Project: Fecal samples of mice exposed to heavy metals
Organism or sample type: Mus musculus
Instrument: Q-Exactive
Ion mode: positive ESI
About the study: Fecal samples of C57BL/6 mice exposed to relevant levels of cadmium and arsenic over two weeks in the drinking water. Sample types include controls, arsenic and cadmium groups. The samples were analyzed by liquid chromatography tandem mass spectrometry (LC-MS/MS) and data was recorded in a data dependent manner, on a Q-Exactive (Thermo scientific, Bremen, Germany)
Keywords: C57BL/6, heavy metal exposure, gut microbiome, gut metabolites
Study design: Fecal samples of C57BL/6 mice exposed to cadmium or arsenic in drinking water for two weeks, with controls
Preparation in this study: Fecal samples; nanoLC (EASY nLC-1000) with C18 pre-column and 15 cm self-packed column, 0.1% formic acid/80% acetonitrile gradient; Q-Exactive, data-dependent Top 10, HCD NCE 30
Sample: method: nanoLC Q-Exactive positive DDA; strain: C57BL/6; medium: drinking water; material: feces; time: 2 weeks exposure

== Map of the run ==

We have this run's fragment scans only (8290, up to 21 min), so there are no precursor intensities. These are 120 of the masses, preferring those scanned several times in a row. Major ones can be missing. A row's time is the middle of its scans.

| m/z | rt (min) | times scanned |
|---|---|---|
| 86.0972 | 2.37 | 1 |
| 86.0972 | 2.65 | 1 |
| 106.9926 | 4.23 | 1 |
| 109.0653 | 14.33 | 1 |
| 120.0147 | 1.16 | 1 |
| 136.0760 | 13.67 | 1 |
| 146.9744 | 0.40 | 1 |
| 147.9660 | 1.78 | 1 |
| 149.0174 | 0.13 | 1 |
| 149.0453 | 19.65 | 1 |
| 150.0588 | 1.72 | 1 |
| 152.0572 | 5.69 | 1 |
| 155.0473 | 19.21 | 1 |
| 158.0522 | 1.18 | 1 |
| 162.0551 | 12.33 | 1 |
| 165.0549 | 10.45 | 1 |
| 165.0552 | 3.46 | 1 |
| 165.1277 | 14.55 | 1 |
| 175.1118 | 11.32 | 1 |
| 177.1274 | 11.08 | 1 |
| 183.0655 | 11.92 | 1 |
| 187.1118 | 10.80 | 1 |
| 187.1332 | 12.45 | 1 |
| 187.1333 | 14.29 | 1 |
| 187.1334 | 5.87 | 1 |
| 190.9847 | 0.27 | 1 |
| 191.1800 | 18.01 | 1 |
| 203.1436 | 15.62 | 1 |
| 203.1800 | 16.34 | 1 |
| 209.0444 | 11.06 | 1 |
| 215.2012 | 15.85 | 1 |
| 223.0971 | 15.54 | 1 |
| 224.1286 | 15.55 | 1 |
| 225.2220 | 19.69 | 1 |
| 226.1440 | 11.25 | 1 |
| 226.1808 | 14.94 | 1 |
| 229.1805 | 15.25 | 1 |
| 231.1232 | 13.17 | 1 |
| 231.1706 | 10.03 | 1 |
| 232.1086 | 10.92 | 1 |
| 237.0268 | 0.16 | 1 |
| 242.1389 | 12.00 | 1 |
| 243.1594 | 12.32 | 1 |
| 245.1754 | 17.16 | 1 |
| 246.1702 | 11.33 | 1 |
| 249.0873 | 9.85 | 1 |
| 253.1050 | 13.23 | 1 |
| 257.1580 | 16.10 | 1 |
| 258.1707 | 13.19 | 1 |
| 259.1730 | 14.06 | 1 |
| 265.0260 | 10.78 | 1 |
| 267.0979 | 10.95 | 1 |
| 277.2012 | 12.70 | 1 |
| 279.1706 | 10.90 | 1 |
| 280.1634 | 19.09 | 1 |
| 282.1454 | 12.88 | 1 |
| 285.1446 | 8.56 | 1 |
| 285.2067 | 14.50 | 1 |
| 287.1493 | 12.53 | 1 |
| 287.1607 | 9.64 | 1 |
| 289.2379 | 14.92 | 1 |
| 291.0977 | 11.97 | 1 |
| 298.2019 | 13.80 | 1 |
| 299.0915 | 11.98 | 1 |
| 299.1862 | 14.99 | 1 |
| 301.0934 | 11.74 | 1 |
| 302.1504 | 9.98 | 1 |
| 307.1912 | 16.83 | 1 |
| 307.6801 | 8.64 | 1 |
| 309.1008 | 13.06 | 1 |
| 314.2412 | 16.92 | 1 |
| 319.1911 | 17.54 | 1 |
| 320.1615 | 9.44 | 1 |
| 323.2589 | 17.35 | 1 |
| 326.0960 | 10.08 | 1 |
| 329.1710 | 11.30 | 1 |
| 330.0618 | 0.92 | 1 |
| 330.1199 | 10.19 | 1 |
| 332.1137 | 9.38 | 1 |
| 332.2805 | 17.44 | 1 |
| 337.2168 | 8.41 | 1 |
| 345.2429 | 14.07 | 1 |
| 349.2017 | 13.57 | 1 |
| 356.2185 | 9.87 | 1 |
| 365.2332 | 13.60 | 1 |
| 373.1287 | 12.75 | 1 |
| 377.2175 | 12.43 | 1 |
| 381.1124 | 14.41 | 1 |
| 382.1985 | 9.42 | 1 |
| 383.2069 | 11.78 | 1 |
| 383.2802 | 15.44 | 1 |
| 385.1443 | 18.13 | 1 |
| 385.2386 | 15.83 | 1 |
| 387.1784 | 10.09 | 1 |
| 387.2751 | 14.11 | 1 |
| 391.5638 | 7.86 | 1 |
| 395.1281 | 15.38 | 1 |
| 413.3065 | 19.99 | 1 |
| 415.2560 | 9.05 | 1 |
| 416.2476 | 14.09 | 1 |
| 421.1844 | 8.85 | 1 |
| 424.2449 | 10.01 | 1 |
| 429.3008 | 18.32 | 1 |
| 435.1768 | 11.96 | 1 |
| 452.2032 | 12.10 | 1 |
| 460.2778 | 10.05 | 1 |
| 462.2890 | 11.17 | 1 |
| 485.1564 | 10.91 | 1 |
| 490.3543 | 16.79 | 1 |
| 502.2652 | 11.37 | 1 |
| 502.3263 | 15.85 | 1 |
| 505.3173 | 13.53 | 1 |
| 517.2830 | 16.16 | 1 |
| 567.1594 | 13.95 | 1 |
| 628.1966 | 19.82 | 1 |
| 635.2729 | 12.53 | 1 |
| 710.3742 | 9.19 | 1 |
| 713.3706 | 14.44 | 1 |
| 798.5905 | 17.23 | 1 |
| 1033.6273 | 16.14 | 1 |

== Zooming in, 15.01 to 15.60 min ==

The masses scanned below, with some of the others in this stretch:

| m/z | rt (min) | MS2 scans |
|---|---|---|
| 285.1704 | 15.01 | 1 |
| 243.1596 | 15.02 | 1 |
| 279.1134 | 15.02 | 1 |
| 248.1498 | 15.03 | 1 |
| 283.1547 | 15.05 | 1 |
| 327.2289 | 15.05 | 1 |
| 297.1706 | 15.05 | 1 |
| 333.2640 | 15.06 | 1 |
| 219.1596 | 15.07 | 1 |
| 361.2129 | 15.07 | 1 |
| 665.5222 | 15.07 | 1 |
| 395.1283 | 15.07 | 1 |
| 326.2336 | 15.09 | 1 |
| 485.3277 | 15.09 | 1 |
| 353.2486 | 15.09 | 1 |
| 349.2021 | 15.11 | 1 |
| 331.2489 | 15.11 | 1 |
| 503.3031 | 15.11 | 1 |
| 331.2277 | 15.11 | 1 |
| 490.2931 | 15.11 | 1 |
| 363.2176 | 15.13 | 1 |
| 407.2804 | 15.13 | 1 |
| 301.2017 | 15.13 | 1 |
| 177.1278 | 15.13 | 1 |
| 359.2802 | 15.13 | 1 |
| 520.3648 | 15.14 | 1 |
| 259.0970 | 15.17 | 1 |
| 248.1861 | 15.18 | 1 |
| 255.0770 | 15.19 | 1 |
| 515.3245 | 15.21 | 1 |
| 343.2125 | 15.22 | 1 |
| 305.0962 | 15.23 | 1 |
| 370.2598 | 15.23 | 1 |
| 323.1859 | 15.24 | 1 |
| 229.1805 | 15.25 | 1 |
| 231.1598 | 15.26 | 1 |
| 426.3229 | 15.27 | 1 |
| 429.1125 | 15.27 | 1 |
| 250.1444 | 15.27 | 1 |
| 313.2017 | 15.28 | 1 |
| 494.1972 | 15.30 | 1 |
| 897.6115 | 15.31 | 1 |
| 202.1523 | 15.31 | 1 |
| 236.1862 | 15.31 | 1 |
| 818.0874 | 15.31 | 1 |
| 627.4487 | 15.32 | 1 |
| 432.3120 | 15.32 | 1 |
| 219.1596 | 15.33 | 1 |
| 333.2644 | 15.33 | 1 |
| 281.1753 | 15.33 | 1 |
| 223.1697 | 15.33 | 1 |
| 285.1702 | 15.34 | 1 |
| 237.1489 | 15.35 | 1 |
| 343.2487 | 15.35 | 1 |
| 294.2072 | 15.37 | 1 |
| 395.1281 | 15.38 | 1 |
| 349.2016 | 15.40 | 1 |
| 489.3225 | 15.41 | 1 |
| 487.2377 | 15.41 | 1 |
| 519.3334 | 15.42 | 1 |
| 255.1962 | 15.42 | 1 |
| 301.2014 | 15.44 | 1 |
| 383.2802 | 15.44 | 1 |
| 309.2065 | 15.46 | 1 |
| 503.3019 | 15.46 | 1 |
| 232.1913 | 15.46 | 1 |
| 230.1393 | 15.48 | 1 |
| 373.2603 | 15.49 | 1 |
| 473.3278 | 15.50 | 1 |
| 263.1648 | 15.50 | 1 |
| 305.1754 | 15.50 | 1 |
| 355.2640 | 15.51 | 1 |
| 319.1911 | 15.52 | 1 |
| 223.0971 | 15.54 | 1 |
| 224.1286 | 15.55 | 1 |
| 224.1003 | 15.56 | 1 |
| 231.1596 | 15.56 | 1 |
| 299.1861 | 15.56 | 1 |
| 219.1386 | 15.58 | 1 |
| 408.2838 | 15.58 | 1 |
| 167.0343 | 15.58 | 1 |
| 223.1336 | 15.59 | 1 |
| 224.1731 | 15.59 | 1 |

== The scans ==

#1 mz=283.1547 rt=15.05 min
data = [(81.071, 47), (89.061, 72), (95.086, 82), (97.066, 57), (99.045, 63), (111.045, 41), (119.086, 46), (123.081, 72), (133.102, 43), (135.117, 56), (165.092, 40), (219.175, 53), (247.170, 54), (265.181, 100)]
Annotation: Likely formula C15H22O5 ([M+H]+, ion C15H23O5+). (p = 0.93).
Candidates for C15H22O5 [M+H]+, with the chance of each:
  artemisinin, CC1CCC2C(C)C(=O)OC3OC4(C)CCC1C32OO4 7%
  CC(C=CC1(O)C2(C)COC1(C)CC(O)C2)=CC(=O)O 5%
  none of these 88%
Annotated peaks:
  81.071: C6H9+
  89.061: C4H9O2+ (loss of C11H14O3)
  95.086: C7H11+ (loss of C8H12O5)
  97.066: C6H9O+ (loss of C9H14O4)
  99.045: C5H7O2+ (loss of C10H16O3)
  111.045: C6H7O2+ (loss of C9H16O3)
  119.086: C9H11+ (loss of C6H12O5)
  123.081: C8H11O+ (loss of C7H12O4)
  133.102: C10H13+ (loss of C5H10O5)
  135.117: C10H15+ (loss of C5H8O5)
  165.092: C10H13O2+ (loss of C5H10O3)

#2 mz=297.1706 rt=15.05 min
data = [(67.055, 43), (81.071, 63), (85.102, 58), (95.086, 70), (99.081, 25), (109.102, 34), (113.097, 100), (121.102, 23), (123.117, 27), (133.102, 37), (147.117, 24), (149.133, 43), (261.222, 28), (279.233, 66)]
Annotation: Likely formula C16H24O5 ([M+H]+, ion C16H25O5+). A better scan would help confirm this. (p = 0.92).
Annotated peaks:
  67.055: C5H7+
  81.071: C6H9+
  85.102: C6H13+
  95.086: C7H11+
  99.081: C6H11O+ (loss of C10H14O4)
  109.102: C8H13+ (loss of C8H12O5)
  113.097: C7H13O+ (loss of C9H12O4)
  121.102: C9H13+ (loss of C7H12O5)
  123.117: C9H15+ (loss of C7H10O5)
  133.102: C10H13+ (loss of C6H12O5)
  147.117: C11H15+ (loss of C5H10O5)
  149.133: C11H17+ (loss of C5H8O5)

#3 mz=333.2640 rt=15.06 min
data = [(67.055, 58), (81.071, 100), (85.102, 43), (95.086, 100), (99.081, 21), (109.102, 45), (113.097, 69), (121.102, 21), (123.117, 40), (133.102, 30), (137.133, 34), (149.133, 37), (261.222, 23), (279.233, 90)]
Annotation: Likely formula C18H36O5 ([M+H]+, ion C18H37O5+). (p = 0.97). Likely class: Fatty Acyls.
Candidates for C18H36O5 [M+H]+, with the chance of each:
  CCCCCC(O)C(O)CC(O)CCCCCCCCC(=O)O (in silico) 5%
  9,10,13-trihydroxystearic acid, CCCCCC(O)CCC(O)C(O)CCCCCCCC(=O)O 4%
  9,12,13-trihydroxyoctadecanoic acid, CCCCCC(O)C(O)CCC(O)CCCCCCCC(=O)O (in silico) 3%
  none of these 88%
Annotated peaks:
  67.055: C5H7+
  81.071: C6H9+
  85.102: C6H13+
  95.086: C7H11+
  99.081: C6H11O+
  109.102: C8H13+
  113.097: C7H13O+
  121.102: C9H13+
  123.117: C9H15+
  133.102: C10H13+
  137.133: C10H17+
  149.133: C11H17+
  261.222: C18H29O+
  279.233: C18H31O2+ (loss of 3 H2O)

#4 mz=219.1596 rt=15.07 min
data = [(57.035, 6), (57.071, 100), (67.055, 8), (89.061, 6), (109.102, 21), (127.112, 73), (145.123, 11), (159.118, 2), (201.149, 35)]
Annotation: [M+H]+ of MG 8:0, C11H22O4; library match, given at the level the spectrum supports. (monoacylglycerol).
Annotated peaks:
  57.035: C3H5O+ (loss of C8H18O3)
  57.071: C4H9+ (loss of C7H14O4)
  67.055: C5H7+
  89.061: C4H9O2+ (loss of C7H14O2)
  109.102: C8H13+
  127.112: C8H15O+ (loss of C3H8O3)
  145.123: C8H17O2+ (loss of C3H6O2)
  201.149: C11H21O3+ (loss of H2O)

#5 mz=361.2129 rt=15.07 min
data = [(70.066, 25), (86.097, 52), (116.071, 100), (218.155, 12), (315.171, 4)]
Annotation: Likely formula C20H28N2O4 ([M+H]+, ion C20H29N2O4+). (p = 0.99). Likely class: Carboxylic acids and derivatives.
Annotated peaks:
  70.066: C4H8N+
  86.097: C5H12N+
  116.071: C5H10NO2+
  218.155: C14H20NO+ (loss of C6H9NO3)

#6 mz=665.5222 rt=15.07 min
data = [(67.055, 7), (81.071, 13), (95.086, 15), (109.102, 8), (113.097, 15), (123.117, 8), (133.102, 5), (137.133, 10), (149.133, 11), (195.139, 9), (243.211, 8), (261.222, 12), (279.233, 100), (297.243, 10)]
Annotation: Appears at about the same time as scan 3, and together they fit one molecule, C18H36O5, as [M+H]+ there and [2M+H]+ here. The ion is then C36H73O10+.
Annotated peaks:
  67.055: C5H7+
  81.071: C6H9+
  95.086: C7H11+
  109.102: C8H13+
  113.097: C7H13O+
  123.117: C9H15+
  133.102: C10H13+
  137.133: C10H17+
  149.133: C11H17+
  195.139: C12H19O2+
  243.211: C18H27+
  261.222: C18H29O+
  279.233: C18H31O2+
  297.243: C18H33O3+

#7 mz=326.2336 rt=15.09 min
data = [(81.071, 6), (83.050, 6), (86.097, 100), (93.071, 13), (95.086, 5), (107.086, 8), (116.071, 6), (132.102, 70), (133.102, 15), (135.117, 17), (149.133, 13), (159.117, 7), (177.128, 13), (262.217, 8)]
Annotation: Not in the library, but it fragments like JA-L-Ile (CCC=CCC1C(=O)CCC1CC(=O)NC(C(=O)O)C(C)CC) offset by +2.0157 = +H2. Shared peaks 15, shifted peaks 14. Ion C18H32NO4+, neutral C18H31NO4. The scaffold is a hypothesis.
Annotated peaks:
  81.071: C6H9+
  83.050: C5H7O+
  86.097: C5H12N+
  93.071: C7H9+
  95.086: C7H11+
  107.086: C8H11+
  132.102: C6H14NO2+ (loss of C12H18O2)
  133.102: C10H13+ (loss of C8H19NO4)
  135.117: C10H15+ (loss of C8H17NO4)
  149.133: C11H17+ (loss of C7H15NO4)
  177.128: C12H17O+ (loss of C6H15NO3)
  262.217: C17H28NO+ (loss of CH2O2 + H2O)

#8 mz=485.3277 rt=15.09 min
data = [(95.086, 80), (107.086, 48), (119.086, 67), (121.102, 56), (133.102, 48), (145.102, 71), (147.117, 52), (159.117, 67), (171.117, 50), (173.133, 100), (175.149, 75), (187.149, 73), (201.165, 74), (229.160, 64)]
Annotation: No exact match. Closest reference: Asiatic Acid, CC1CCC2(C(=O)O)CCC3(C)C(=CCC4C5(C)CC(O)C(O)C(C)(CO)C5CCC43C)C2C1C ([M+H-H2O]+ 471.3469), shifted by +13.9793 (+O -H2). (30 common, 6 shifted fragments) Ion formula C30H45O5+. Probably CH2 oxidized to a carbonyl; the site is not known. Treat the relationship as a lead only.
Annotated peaks:
  95.086: C7H11+
  107.086: C8H11+
  119.086: C9H11+
  121.102: C9H13+
  133.102: C10H13+
  145.102: C11H13+
  147.117: C11H15+
  159.117: C12H15+
  171.117: C13H15+
  173.133: C13H17+
  175.149: C13H19+
  187.149: C14H19+
  201.165: C15H21+
  229.160: C16H21O+

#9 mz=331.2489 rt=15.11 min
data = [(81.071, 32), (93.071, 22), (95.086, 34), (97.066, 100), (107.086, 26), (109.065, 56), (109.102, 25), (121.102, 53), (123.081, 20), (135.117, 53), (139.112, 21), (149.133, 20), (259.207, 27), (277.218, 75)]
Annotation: Likely formula C18H34O5 ([M+H]+, ion C18H35O5+). (p = 0.93).
Annotated peaks:
  81.071: C6H9+
  93.071: C7H9+
  95.086: C7H11+
  97.066: C6H9O+
  107.086: C8H11+
  109.065: C7H9O+
  109.102: C8H13+
  121.102: C9H13+
  123.081: C8H11O+
  135.117: C10H15+
  139.112: C9H15O+ (loss of C9H20O4)
  149.133: C11H17+
  259.207: C18H27O+
  277.218: C18H29O2+ (loss of 3 H2O)

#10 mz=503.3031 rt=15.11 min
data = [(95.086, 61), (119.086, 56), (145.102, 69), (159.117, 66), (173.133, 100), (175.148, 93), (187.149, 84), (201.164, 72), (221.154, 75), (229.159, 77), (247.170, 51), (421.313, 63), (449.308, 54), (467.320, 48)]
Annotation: By mass alone: 173.133 C13H17+, 159.117 C12H15+, 145.102 C11H13+, 119.086 C9H11+, 95.086 C7H11+. Formula candidates: C29H43O7+ 0.34. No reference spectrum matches.

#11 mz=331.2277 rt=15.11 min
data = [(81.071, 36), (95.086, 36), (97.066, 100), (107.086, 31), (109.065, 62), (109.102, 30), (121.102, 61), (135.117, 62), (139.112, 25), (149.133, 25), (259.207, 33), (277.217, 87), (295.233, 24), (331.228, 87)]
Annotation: Ion formula C21H31O3+; adduct and structure open. (p = 1.00).
Annotated peaks:
  81.071: C6H9+
  95.086: C7H11+
  97.066: C6H9O+
  107.086: C8H11+
  109.065: C7H9O+
  109.102: C8H13+
  121.102: C9H13+
  135.117: C10H15+ (loss of C11H16O3)
  139.112: C9H15O+ (loss of C12H16O2)
  149.133: C11H17+ (loss of C10H14O3)
  259.207: C18H27O+ (loss of C3H4O2)
  277.217: C18H29O2+ (loss of C3H2O)
  331.228: precursor

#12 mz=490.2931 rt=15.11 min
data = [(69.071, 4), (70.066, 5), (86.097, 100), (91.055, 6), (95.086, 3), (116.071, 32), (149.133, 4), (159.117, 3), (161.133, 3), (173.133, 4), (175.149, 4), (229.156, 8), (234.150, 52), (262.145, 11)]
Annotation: Best ion formula, uncertain: C26H40N3O6+. (p = 0.86). Likely class: Carboxylic acids and derivatives.
Annotated peaks:
  70.066: C4H8N+
  86.097: C5H12N+
  91.055: C7H7+
  116.071: C5H10NO2+
  175.149: C13H19+
  229.156: C11H21N2O3+
  234.150: C14H20NO2+
  262.145: C15H20NO3+

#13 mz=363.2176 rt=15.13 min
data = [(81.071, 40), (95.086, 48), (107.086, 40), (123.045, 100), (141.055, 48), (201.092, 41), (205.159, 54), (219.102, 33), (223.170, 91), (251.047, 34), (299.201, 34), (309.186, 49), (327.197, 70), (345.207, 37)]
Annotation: C21H31O5+ fits the precursor's mass; [M+H]+ of C21H30O5. Structure not assigned.
Annotated peaks:
  81.071: C6H9+
  95.086: C7H11+
  107.086: C8H11+
  123.045: C7H7O2+
  141.055: C7H9O3+
  201.092: C13H13O2+ (loss of C8H18O3)
  205.159: C14H21O+ (loss of C7H10O4)
  219.102: C13H15O3+ (loss of C8H16O2)
  223.170: C14H23O2+ (loss of C7H8O3)
  299.201: C20H27O2+ (loss of CH2O2 + H2O)
  309.186: C21H25O2+ (loss of 3 H2O)
  327.197: C21H27O3+ (loss of 2 H2O)
  345.207: C21H29O4+ (loss of H2O)

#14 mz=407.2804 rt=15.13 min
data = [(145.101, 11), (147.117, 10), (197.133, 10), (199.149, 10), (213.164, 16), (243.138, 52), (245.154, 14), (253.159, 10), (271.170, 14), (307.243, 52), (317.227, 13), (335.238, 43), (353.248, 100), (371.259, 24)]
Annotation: [M+H]+, C24H38O5, CC(CCC(=O)O)C1CCC2C3C(O)CC4CC(O)CCC4(C)C3CC(=O)C12C, 3-alpha-7-beta-12-keto [level 2]. (Steroids and steroid derivatives).
Annotated peaks:
  145.101: C11H13+
  147.117: C11H15+
  197.133: C15H17+
  199.149: C15H19+
  213.164: C16H21+ (loss of C8H18O5)
  245.154: C16H21O2+ (loss of C8H18O3)
  307.243: C23H31+
  317.227: C24H29+
  335.238: C24H31O+
  353.248: C24H33O2+ (loss of 3 H2O)
  371.259: C24H35O3+ (loss of 2 H2O)

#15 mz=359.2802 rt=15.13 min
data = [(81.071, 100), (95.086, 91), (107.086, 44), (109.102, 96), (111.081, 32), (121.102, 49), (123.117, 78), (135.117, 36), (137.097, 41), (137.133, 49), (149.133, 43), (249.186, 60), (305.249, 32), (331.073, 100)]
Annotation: Likely formula C20H38O5 ([M+H]+, ion C20H39O5+). (p = 0.93).
Annotated peaks:
  81.071: C6H9+
  95.086: C7H11+
  107.086: C8H11+
  109.102: C8H13+
  111.081: C7H11O+
  121.102: C9H13+
  123.117: C9H15+
  135.117: C10H15+
  137.097: C9H13O+
  137.133: C10H17+
  149.133: C11H17+
  305.249: C20H33O2+ (loss of 3 H2O)

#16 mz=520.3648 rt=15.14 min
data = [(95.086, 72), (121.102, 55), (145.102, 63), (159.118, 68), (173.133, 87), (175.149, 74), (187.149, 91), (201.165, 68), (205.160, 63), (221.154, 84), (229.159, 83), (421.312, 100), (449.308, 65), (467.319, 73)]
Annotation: Likely formula C30H46O6 ([M+NH4]+, ion C30H50NO6+). (p = 0.95). Likely class: Prenol lipids.
Candidates for C30H46O6 [M+NH4]+, with the chance of each:
  ilexgeninA, CC1CCC2(C(=O)O)CCC3(C)C(=CCC4C5(C)CCC(O)C(C)(C(=O)O)C5CCC43C)C2C1(C)O 11%
  1-Hydroxy-2-oxopomolic acid, CC1CCC2(C(=O)O)CCC3(C)C(=CCC4C5(C)C(O)C(=O)C(O)C(C)(C)C5CCC43C)C2C1(C)O 7%
  none of these 82%
Annotated peaks:
  95.086: C7H11+
  121.102: C9H13+
  145.102: C11H13+
  159.118: C12H15+
  173.133: C13H17+
  175.149: C13H19+
  187.149: C14H19+
  201.165: C15H21+
  205.160: C14H21O+
  221.154: C14H21O2+
  229.159: C16H21O+
  421.312: C29H41O2+
  449.308: C30H41O3+
  467.319: C30H43O4+ (loss of 2 H2O + NH3)

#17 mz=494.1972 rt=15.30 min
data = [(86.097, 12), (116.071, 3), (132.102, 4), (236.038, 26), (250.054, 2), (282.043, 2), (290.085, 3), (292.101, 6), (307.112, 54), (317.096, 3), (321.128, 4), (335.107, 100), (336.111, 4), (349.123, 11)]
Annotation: By mass alone: 86.097 C5H12N+. Formula candidates: C17H33N3NaO12+ 0.18. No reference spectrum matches.

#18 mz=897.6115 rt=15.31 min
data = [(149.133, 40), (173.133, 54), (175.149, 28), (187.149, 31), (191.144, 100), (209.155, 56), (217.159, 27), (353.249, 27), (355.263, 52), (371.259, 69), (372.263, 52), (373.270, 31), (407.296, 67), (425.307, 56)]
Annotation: By mass alone: 173.133 C13H17+, 149.133 C11H17+. Formula: undetermined. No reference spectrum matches.

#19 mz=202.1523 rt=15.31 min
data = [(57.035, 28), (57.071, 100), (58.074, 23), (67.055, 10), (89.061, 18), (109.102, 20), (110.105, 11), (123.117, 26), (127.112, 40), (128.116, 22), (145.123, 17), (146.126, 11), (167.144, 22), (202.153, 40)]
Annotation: Best ion formula, uncertain: C11H21O3+. What was isolated is the M+1 isotope of that ion. (p = 0.62)

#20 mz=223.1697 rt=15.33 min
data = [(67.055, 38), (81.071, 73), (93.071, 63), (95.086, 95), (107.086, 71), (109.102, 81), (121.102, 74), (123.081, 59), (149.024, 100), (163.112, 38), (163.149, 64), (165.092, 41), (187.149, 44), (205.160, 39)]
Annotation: Ion formula C14H23O2+; adduct and structure open. (p = 1.00).
Annotated peaks:
  67.055: C5H7+ (loss of C9H16O2)
  81.071: C6H9+ (loss of C8H14O2)
  93.071: C7H9+ (loss of C7H14O2)
  95.086: C7H11+ (loss of C7H12O2)
  107.086: C8H11+ (loss of C6H12O2)
  109.102: C8H13+ (loss of C6H10O2)
  121.102: C9H13+ (loss of C5H10O2)
  123.081: C8H11O+ (loss of C6H12O)
  163.112: C11H15O+ (loss of C3H8O)
  163.149: C12H19+ (loss of C2H4O2)
  165.092: C10H13O2+ (loss of C4H10)
  187.149: C14H19+ (loss of 2 H2O)
  205.160: C14H21O+ (loss of H2O)

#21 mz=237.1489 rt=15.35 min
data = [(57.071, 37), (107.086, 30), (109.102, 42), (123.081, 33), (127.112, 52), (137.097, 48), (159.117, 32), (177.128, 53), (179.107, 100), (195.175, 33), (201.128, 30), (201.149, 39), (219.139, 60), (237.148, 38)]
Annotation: Ion formula C14H21O3+; adduct and structure open. A better scan would help confirm this. (p = 0.98).
Annotated peaks:
  57.071: C4H9+ (loss of C10H12O3)
  107.086: C8H11+ (loss of C6H10O3)
  109.102: C8H13+ (loss of C6H8O3)
  123.081: C8H11O+ (loss of C6H10O2)
  127.112: C8H15O+ (loss of C6H6O2)
  137.097: C9H13O+ (loss of C5H8O2)
  159.117: C12H15+ (loss of C2H6O3)
  177.128: C12H17O+ (loss of C2H4O2)
  179.107: C11H15O2+ (loss of C3H6O)
  201.128: C14H17O+ (loss of 2 H2O)
  219.139: C14H19O2+ (loss of H2O)
  237.148: precursor

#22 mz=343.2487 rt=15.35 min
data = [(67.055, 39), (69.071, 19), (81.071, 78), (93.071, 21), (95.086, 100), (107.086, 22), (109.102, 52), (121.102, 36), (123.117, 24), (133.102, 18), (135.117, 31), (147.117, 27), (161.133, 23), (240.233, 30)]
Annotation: Likely formula C19H34O5 ([M+H]+, ion C19H35O5+). (p = 0.85).
Annotated peaks:
  67.055: C5H7+
  69.071: C5H9+
  81.071: C6H9+
  93.071: C7H9+
  95.086: C7H11+
  107.086: C8H11+
  109.102: C8H13+
  121.102: C9H13+
  123.117: C9H15+
  133.102: C10H13+
  135.117: C10H15+
  147.117: C11H15+
  161.133: C12H17+

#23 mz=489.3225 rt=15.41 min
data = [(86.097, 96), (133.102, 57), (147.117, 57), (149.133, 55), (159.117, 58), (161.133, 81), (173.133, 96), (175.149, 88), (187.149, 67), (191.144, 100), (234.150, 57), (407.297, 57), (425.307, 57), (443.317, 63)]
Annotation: Losses from the precursor: CH2O2 to 443.317, CH2O2 + H2O to 425.307. By mass alone: 173.133 C13H17+, 161.133 C12H17+, 159.117 C12H15+, 149.133 C11H17+, 147.117 C11H15+, 133.102 C10H13+, 86.097 C5H12N+. Commonly read as 86.097 (leucine or isoleucine immonium), though other structures fit. Formula: undetermined. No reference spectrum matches.

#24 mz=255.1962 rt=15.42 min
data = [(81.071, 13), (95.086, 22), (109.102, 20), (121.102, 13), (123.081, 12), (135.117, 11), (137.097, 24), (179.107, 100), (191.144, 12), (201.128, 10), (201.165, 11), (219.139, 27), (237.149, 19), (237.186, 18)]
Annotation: Likely formula C15H26O3 ([M+H]+, ion C15H27O3+). (p = 0.83).
Annotated peaks:
  81.071: C6H9+ (loss of C9H18O3)
  95.086: C7H11+ (loss of C8H16O3)
  109.102: C8H13+ (loss of C7H14O3)
  121.102: C9H13+ (loss of C6H14O3)
  123.081: C8H11O+ (loss of C7H16O2)
  135.117: C10H15+ (loss of C5H12O3)
  137.097: C9H13O+ (loss of C6H14O2)
  191.144: C13H19O+
  201.165: C15H21+ (loss of 3 H2O)
  237.186: C15H25O2+ (loss of H2O)

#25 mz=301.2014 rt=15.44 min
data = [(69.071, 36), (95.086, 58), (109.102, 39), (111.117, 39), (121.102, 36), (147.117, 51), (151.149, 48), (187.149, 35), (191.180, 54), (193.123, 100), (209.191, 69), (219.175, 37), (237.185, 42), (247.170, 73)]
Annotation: Likely formula C16H28O5 ([M+H]+, ion C16H29O5+). (p = 0.75).
Annotated peaks:
  69.071: C5H9+
  95.086: C7H11+
  109.102: C8H13+ (loss of C8H16O5)
  111.117: C8H15+ (loss of C8H14O5)
  121.102: C9H13+ (loss of C7H16O5)
  147.117: C11H15+
  151.149: C11H19+ (loss of C5H10O5)
  187.149: C14H19+
  191.180: C14H23+ (loss of C2H6O5)
  209.191: C14H25O+ (loss of C2H4O4)
  219.175: C15H23O+
  237.185: C15H25O2+ (loss of CH2O2 + H2O)
  247.170: C16H23O2+ (loss of 3 H2O)

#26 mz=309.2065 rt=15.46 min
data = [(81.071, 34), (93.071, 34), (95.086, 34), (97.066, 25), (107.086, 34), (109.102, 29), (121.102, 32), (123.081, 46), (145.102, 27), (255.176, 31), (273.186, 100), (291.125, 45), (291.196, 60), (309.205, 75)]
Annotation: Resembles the [M+H-H2O]+ spectrum of FA 18:2;O3 (m/z 311.2217); the precursor differs by -H2. (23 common, 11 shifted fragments) Ion formula C18H29O4+. The formula is firmer than the structure.
Annotated peaks:
  81.071: C6H9+
  93.071: C7H9+
  95.086: C7H11+
  97.066: C6H9O+
  107.086: C8H11+
  109.102: C8H13+
  121.102: C9H13+ (loss of C9H16O4)
  123.081: C8H11O+ (loss of C10H18O3)
  145.102: C11H13+ (loss of C7H16O4)
  255.176: C18H23O+ (loss of 3 H2O)
  273.186: C18H25O2+ (loss of 2 H2O)
  291.196: C18H27O3+ (loss of H2O)
  309.205: precursor

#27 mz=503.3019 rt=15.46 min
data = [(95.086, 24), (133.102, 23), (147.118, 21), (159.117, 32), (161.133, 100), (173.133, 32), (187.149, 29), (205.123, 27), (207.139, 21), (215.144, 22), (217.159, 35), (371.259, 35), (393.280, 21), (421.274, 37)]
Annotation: Likely formula C29H42O7 ([M+H]+, ion C29H43O7+). (p = 0.85).
Annotated peaks:
  95.086: C7H11+
  133.102: C10H13+
  147.118: C11H15+
  159.117: C12H15+
  161.133: C12H17+
  173.133: C13H17+
  187.149: C14H19+
  205.123: C13H17O2+
  207.139: C13H19O2+
  215.144: C15H19O+
  217.159: C15H21O+
  371.259: C24H35O3+ (loss of C5H8O4)
  393.280: C27H37O2+ (loss of C2H6O5)

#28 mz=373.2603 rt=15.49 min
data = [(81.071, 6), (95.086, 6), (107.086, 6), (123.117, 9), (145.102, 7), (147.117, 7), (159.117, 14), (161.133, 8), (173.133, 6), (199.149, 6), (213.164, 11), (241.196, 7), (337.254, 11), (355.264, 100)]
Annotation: Ion formula C20H37O6+; adduct and structure open. Another ion of the same compound would help confirm this. Some main peaks are unassigned, so the spectrum may be mixed.

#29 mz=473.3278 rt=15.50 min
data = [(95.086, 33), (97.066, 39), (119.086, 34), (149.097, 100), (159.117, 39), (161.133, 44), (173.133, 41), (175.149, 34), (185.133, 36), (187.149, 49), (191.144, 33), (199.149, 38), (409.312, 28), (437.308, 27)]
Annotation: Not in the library, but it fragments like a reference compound (C=C(C)C1CCC2(C(=O)O)CCC3(C)C(CCC4C5(C)CCC(=O)C(C)(C)C5C(O)CC43C)C12) offset by +1.9793 = +O -CH2. (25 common, 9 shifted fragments) Formula C29H44O5, [M+H]+. The formula is firmer than the structure.
Annotated peaks:
  95.086: C7H11+
  97.066: C6H9O+
  119.086: C9H11+
  149.097: C10H13O+
  159.117: C12H15+
  161.133: C12H17+
  173.133: C13H17+
  175.149: C13H19+
  185.133: C14H17+
  187.149: C14H19+
  191.144: C13H19O+
  199.149: C15H19+
  409.312: C28H41O2+ (loss of CH2O2 + H2O)
  437.308: C29H41O3+ (loss of 2 H2O)

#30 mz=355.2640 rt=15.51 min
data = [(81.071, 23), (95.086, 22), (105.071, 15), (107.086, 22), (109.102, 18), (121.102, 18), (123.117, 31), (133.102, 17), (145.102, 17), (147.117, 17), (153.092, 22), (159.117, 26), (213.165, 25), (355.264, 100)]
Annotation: Ion formula C24H35O2+; adduct and structure open. (p = 1.00). Likely class: Steroids and steroid derivatives.
Annotated peaks:
  81.071: C6H9+
  95.086: C7H11+
  105.071: C8H9+
  107.086: C8H11+
  109.102: C8H13+
  121.102: C9H13+
  123.117: C9H15+
  133.102: C10H13+
  145.102: C11H13+
  147.117: C11H15+
  153.092: C9H13O2+
  159.117: C12H15+ (loss of C12H20O2)
  213.165: C16H21+ (loss of C8H14O2)
  355.264: precursor

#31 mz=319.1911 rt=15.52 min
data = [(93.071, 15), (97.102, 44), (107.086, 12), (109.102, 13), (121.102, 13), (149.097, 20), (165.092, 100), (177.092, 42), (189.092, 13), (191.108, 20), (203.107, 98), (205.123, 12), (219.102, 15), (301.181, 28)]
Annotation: Ion formula C19H27O4+; adduct and structure open. (p = 1.00).
Annotated peaks:
  93.071: C7H9+
  97.102: C7H13+
  107.086: C8H11+
  109.102: C8H13+
  121.102: C9H13+ (loss of C10H14O4)
  149.097: C10H13O+ (loss of C9H14O3)
  165.092: C10H13O2+ (loss of C9H14O2)
  177.092: C11H13O2+ (loss of C8H14O2)
  189.092: C12H13O2+ (loss of C7H14O2)
  191.108: C12H15O2+ (loss of C7H12O2)
  203.107: C13H15O2+ (loss of C6H12O2)
  205.123: C13H17O2+ (loss of C6H10O2)
  219.102: C13H15O3+ (loss of C6H12O)
  301.181: C19H25O3+ (loss of H2O)

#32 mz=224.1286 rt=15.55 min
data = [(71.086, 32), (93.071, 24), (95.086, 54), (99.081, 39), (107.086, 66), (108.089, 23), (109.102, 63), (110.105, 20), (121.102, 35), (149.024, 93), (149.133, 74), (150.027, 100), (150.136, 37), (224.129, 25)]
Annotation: Best ion formula, uncertain: C12H18NO3+. (p = 0.81).
Annotated peaks:
  71.086: C5H11+ (loss of C7H7NO3)
  93.071: C7H9+ (loss of C5H9NO3)
  95.086: C7H11+ (loss of C5H7NO3)
  99.081: C6H11O+ (loss of C6H7NO2)
  107.086: C8H11+ (loss of C4H7NO3)
  109.102: C8H13+ (loss of C4H5NO3)
  121.102: C9H13+ (loss of C3H5NO3)
  149.133: C11H17+ (loss of CHNO3)
  224.129: precursor

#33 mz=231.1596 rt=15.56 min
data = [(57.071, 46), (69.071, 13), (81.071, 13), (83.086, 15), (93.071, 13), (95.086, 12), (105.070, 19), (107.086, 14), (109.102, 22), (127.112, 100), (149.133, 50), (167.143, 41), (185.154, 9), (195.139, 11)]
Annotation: Likely formula C12H22O4 ([M+H]+, ion C12H23O4+). (p = 0.97).
Candidates for C12H22O4 [M+H]+, with the chance of each:
  CCCCCCCC(=O)CC(O)CC(=O)O (in silico) 19%
  none of these 81%
Annotated peaks:
  57.071: C4H9+ (loss of C8H14O4)
  69.071: C5H9+ (loss of C7H14O4)
  81.071: C6H9+ (loss of C6H14O4)
  83.086: C6H11+ (loss of C6H12O4)
  93.071: C7H9+
  95.086: C7H11+ (loss of C5H12O4)
  105.070: C8H9+
  107.086: C8H11+
  109.102: C8H13+ (loss of C4H10O4)
  127.112: C8H15O+ (loss of C4H8O3)
  149.133: C11H17+
  167.143: C11H19O+ (loss of CH2O2 + H2O)
  185.154: C11H21O2+ (loss of CH2O2)
  195.139: C12H19O2+ (loss of 2 H2O)

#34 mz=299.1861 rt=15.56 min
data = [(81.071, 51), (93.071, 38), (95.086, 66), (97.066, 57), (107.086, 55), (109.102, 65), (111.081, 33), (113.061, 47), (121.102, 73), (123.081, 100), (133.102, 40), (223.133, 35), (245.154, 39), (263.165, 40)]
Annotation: Likely formula C16H26O5 ([M+H]+, ion C16H27O5+). (p = 0.75).
Candidates for C16H26O5 [M+H]+, with the chance of each:
  CC1CCC2(C)C(C)C(O)OC3OC4(C)CCC1C32OO4 9%
  CC1CCC2C(C)C(O)OC3OC4(C)CCC1C32COO4 3%
  CC1CCC2C(C)C(CO)OC3OC4(C)CCC1C32OO4 3%
  none of these 85%
Annotated peaks:
  81.071: C6H9+
  93.071: C7H9+
  95.086: C7H11+
  97.066: C6H9O+
  107.086: C8H11+ (loss of C8H16O5)
  109.102: C8H13+ (loss of C8H14O5)
  111.081: C7H11O+ (loss of C9H16O4)
  113.061: C6H9O2+ (loss of C10H18O3)
  121.102: C9H13+ (loss of C7H14O5)
  123.081: C8H11O+ (loss of C8H16O4)
  133.102: C10H13+ (loss of C6H14O5)
  223.133: C13H19O3+ (loss of C3H8O2)
  245.154: C16H21O2+ (loss of 3 H2O)
  263.165: C16H23O3+ (loss of 2 H2O)

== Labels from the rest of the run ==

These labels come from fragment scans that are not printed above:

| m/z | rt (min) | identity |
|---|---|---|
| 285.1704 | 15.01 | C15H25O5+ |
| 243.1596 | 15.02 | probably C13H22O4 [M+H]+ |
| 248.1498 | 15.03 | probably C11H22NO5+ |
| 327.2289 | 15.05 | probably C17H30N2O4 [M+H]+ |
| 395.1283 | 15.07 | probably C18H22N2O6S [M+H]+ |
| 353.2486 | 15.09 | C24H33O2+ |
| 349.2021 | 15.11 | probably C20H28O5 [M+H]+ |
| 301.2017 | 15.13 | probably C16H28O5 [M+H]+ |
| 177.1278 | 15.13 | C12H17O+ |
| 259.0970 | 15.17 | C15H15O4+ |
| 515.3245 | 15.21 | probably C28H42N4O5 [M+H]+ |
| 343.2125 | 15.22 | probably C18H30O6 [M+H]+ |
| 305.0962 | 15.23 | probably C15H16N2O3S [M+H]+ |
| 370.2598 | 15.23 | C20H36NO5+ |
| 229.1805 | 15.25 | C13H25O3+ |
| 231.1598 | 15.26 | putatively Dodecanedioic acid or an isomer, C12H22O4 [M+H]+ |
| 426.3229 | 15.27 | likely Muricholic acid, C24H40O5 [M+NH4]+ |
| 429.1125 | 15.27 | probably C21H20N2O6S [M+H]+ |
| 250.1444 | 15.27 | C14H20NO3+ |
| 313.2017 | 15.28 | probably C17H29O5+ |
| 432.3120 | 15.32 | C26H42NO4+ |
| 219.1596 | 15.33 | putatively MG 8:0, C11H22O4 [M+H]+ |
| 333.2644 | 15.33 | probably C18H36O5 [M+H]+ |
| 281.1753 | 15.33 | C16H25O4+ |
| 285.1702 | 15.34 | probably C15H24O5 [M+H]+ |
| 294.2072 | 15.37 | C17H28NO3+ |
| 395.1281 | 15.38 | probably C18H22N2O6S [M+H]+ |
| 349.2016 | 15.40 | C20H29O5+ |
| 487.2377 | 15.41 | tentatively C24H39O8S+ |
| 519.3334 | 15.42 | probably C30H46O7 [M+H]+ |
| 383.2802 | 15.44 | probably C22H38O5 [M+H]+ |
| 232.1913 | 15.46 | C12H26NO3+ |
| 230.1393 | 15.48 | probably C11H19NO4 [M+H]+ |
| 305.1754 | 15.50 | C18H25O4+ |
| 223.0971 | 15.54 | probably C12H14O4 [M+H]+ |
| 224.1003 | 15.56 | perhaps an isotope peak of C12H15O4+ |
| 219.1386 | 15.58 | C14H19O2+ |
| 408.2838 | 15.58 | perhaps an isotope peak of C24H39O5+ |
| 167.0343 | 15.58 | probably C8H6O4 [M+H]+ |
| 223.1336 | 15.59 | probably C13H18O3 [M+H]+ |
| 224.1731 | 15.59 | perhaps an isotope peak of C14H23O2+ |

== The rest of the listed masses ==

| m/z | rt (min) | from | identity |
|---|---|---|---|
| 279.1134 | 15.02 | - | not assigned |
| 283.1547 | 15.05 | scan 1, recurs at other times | probably C15H22O5 [M+H]+ (perhaps background, or a peak's tail) |
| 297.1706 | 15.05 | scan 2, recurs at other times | probably C16H24O5 [M+H]+ (perhaps background, or a peak's tail) |
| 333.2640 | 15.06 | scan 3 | probably C18H36O5 [M+H]+ |
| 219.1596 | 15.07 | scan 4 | putatively MG 8:0, C11H22O4 [M+H]+ |
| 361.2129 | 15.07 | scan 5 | probably C20H28N2O4 [M+H]+ |
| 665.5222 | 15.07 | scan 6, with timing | probably [2M+H]+ of the molecule that gives 333.2640 (C18H36O5) |
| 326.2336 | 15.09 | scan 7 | C18H32NO4+ |
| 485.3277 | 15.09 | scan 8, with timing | probably [M+H-H2O]+ of the molecule that gives 520.3648 (C30H46O6) |
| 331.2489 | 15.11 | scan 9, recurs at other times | probably C18H34O5 [M+H]+ (perhaps background, or a peak's tail) |
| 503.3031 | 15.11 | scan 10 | not assigned |
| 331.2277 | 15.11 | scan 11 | C21H31O3+ |
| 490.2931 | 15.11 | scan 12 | tentatively C26H40N3O6+ |
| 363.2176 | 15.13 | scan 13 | probably C21H30O5 [M+H]+ |
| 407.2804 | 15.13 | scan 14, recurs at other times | putatively 3-alpha-7-beta-12-keto, C24H38O5 [M+H]+ (perhaps background, or a peak's tail) |
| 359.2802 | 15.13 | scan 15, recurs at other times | probably C20H38O5 [M+H]+ (perhaps background, or a peak's tail) |
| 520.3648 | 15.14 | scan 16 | probably C30H46O6 [M+NH4]+ |
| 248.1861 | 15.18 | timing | probably [M+NH4]+ of the molecule that gives 231.1598 (putatively Dodecanedioic acid or an isomer) |
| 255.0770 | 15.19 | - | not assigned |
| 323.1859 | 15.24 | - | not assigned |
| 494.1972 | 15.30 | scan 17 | not assigned |
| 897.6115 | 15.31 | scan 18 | not assigned |
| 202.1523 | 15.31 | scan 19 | perhaps an isotope peak of C11H21O3+ |
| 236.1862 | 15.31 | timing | probably [M+NH4]+ of the molecule that gives 219.1596 (putatively MG 8:0) |
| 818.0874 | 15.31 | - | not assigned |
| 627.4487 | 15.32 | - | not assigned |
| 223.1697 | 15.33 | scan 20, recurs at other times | C14H23O2+ (perhaps background, or a peak's tail) |
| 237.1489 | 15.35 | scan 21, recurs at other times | probably C14H21O3+ (perhaps background, or a peak's tail) |
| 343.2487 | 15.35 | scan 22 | probably C19H34O5 [M+H]+ |
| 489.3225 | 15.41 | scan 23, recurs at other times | not assigned (perhaps background, or a peak's tail) |
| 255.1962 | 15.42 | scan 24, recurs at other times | probably C15H26O3 [M+H]+ (perhaps background, or a peak's tail) |
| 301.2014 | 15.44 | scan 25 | probably C16H28O5 [M+H]+ |
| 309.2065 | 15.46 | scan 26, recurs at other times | C18H29O4+ (perhaps background, or a peak's tail) |
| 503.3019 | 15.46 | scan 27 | probably C29H42O7 [M+H]+ |
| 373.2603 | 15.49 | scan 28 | probably C20H37O6+ (the spectrum may be mixed) |
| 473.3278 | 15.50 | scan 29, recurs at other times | probably C29H44O5 [M+H]+ (perhaps background, or a peak's tail) |
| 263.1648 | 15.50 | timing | probably [M+H-2H2O]+ of the molecule that gives 299.1861 (C16H26O5) |
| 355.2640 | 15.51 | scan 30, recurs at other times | C24H35O2+ (perhaps background, or a peak's tail) |
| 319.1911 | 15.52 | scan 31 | C19H27O4+ |
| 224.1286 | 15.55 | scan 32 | tentatively C12H18NO3+ |
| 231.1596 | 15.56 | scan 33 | probably C12H22O4 [M+H]+ |
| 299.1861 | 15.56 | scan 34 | probably C16H26O5 [M+H]+ |

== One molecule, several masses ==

- At 15.06 min, 2 masses probably come from one molecule, C18H36O5: 333.2640 [M+H]+ and 665.5222 [2M+H]+.
- At 15.14 min, 2 masses probably come from one molecule, C30H46O6: 520.3648 [M+NH4]+ and 485.3277 [M+H-H2O]+.
- At 15.26 min, 2 masses probably come from one molecule, putatively Dodecanedioic acid or an isomer (C12H22O4): 231.1598 [M+H]+ and 248.1861 [M+NH4]+.
- At 15.33 min, 2 masses probably come from one molecule, putatively MG 8:0 (C11H22O4): 219.1596 [M+H]+ and 236.1862 [M+NH4]+.
- At 15.56 min, 2 masses probably come from one molecule, C16H26O5: 299.1861 [M+H]+ and 263.1648 [M+H-2H2O]+.